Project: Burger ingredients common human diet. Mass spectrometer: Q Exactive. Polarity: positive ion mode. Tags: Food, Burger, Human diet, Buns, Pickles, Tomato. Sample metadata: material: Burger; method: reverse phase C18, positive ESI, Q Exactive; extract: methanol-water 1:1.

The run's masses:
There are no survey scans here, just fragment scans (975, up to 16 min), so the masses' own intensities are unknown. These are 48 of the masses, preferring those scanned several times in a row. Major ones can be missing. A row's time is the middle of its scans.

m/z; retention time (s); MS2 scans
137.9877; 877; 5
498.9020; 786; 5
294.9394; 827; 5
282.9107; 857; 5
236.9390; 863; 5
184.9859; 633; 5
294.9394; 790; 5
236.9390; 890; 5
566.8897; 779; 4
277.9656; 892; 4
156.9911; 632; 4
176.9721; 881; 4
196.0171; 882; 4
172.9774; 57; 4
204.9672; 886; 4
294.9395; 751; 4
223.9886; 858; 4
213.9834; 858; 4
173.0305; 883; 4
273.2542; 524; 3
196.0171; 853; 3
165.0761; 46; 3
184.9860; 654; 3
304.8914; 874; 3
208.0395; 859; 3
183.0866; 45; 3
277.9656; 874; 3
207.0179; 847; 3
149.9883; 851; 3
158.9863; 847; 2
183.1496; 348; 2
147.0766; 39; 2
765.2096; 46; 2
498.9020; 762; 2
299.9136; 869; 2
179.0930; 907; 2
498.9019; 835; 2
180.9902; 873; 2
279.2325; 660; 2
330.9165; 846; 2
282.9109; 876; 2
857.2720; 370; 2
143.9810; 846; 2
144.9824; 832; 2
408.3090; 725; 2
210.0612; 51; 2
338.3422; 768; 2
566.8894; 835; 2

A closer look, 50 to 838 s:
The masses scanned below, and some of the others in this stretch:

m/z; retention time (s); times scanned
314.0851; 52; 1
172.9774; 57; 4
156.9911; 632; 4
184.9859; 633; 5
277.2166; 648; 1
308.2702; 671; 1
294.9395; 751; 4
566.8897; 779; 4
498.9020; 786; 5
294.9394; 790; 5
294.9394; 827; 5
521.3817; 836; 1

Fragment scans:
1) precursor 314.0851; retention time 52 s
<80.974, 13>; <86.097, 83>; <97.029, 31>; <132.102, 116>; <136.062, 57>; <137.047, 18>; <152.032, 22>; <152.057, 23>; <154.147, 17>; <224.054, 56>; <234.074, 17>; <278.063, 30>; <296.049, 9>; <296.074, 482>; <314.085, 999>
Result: Ion C11H17NNaO8+, likely [M+Na]+ of C11H17NO8; structure open.
Peak formulas, by exact mass:
- 86.097: C5H12N+
- 97.029: C5H5O2+
- 132.102: C6H14NO2+ loss of C5H3NaO6
- 152.032: C5H7NNaO3+ loss of C6H10O5
- 224.054: C8H11NNaO5+ loss of C3H6O3
- 296.074: C11H15NNaO7+ loss of H2O
- 314.085: precursor
Possible structures for C11H17NO8 [M+Na]+ (probability):
- N-Fructosyl pyroglutamate, O=C(O)C1CCC(=O)N1CC1(O)OC(CO)C(O)C1O (0.08)
- O=C(O)C1CCC(=O)N1CC1(O)OCC(O)C(O)C1O (0.03)
- not listed (0.89)

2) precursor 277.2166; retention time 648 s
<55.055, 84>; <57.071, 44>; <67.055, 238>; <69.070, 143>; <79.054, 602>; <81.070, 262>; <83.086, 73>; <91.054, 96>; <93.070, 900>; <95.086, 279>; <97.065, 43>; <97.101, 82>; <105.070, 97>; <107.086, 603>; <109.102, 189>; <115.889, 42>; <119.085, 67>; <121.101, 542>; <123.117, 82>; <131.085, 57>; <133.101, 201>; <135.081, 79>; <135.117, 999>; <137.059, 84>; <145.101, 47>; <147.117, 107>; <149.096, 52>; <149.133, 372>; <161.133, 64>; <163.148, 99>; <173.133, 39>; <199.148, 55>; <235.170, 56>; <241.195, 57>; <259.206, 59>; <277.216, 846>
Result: Lipid FA 18:3;O (C18H30O3, [M+H-H2O]+), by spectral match. Class: fatty acid.
Peak formulas, by exact mass:
- 55.055: C4H7+
- 57.071: C4H9+
- 67.055: C5H7+
- 69.070: C5H9+
- 79.054: C6H7+ loss of C12H22O2
- 81.070: C6H9+ loss of C12H20O2
- 83.086: C6H11+ loss of C12H18O2
- 91.054: C7H7+ loss of C11H22O2
- 93.070: C7H9+ loss of C11H20O2
- 95.086: C7H11+ loss of C11H18O2
- 97.101: C7H13+ loss of C11H16O2
- 105.070: C8H9+ loss of C10H20O2
- 107.086: C8H11+ loss of C10H18O2
- 109.102: C8H13+ loss of C10H16O2
- 119.085: C9H11+ loss of C9H18O2
- 121.101: C9H13+ loss of C9H16O2
- 123.117: C9H15+ loss of C9H14O2
- 131.085: C10H11+ loss of C8H18O2
- 133.101: C10H13+ loss of C8H16O2
- 135.081: C9H11O+ loss of C9H18O
- 135.117: C10H15+ loss of C8H14O2
- 137.059: C8H9O2+ loss of C10H20
- 145.101: C11H13+ loss of C7H16O2
- 147.117: C11H15+ loss of C7H14O2
- 149.096: C10H13O+ loss of C8H16O
- 149.133: C11H17+ loss of C7H12O2
- 161.133: C12H17+ loss of C6H12O2
- 163.148: C12H19+ loss of C6H10O2
- 173.133: C13H17+ loss of C5H12O2
- 235.170: C15H23O2+ loss of C3H6
- 277.216: precursor

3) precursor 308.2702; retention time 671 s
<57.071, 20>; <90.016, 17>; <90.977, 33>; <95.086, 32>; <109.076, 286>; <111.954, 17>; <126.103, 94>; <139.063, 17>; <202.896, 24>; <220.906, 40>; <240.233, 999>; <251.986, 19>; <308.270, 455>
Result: Ion C18H34N3O+, likely [M+H]+ of C18H33N3O; structure open. Class: Fatty Acyls.
Peak formulas, by exact mass:
- 109.076: C6H9N2+ loss of C12H25NO
- 126.103: C6H12N3+ loss of C12H22O
- 240.233: C15H30NO+ loss of C3H4N2
- 308.270: precursor
Possible structures for C18H33N3O [M+H]+ (probability):
- CCCCCCCCCCCC(=O)NCCCn1cccn1 (in silico) (0.15)
- N-(3-imidazol-1-ylpropyl)dodecanamide, CCCCCCCCCCCC(=O)NCCCn1ccnc1 (0.03)
- not listed (0.82)

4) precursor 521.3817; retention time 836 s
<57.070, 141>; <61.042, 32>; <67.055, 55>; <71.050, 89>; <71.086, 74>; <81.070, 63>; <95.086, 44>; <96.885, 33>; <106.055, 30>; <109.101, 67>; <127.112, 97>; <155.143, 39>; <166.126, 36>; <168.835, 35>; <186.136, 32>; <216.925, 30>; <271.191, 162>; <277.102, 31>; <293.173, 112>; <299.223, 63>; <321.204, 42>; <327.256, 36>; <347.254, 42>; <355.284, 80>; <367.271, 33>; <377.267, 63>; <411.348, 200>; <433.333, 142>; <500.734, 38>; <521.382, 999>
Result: Ion C29H54NaO6+, likely [M+Na]+ of C29H54O6; structure open. Class: Glycerolipids.
Peak formulas, by exact mass:
- 57.070: C4H9+
- 67.055: C5H7+
- 71.050: C4H7O+
- 71.086: C5H11+
- 81.070: C6H9+
- 95.086: C7H11+
- 109.101: C8H13+
- 127.112: C8H15O+
- 155.143: C10H19O+
- 271.191: C15H27O4+
- 293.173: C15H26NaO4+
- 299.223: C17H31O4+
- 321.204: C17H30NaO4+
- 355.284: C21H39O4+ loss of C8H15NaO2
- 377.267: C21H38NaO4+ loss of C8H16O2
- 411.348: C25H47O4+ loss of C4H7NaO2
- 433.333: C27H45O4+
- 521.382: precursor

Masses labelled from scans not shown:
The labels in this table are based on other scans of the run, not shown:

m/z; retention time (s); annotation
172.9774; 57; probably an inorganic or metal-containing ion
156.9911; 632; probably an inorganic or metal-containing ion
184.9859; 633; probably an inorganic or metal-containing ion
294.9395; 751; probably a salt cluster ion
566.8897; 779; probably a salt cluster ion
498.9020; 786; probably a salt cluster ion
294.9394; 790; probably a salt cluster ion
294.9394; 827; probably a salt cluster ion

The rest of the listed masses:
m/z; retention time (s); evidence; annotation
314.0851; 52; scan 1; probably C11H17NO8 [M+Na]+
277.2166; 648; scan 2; putatively FA 18:3;O, C18H30O3 [M+H-H2O]+
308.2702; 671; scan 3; probably C18H33N3O [M+H]+
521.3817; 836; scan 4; probably C29H54O6 [M+Na]+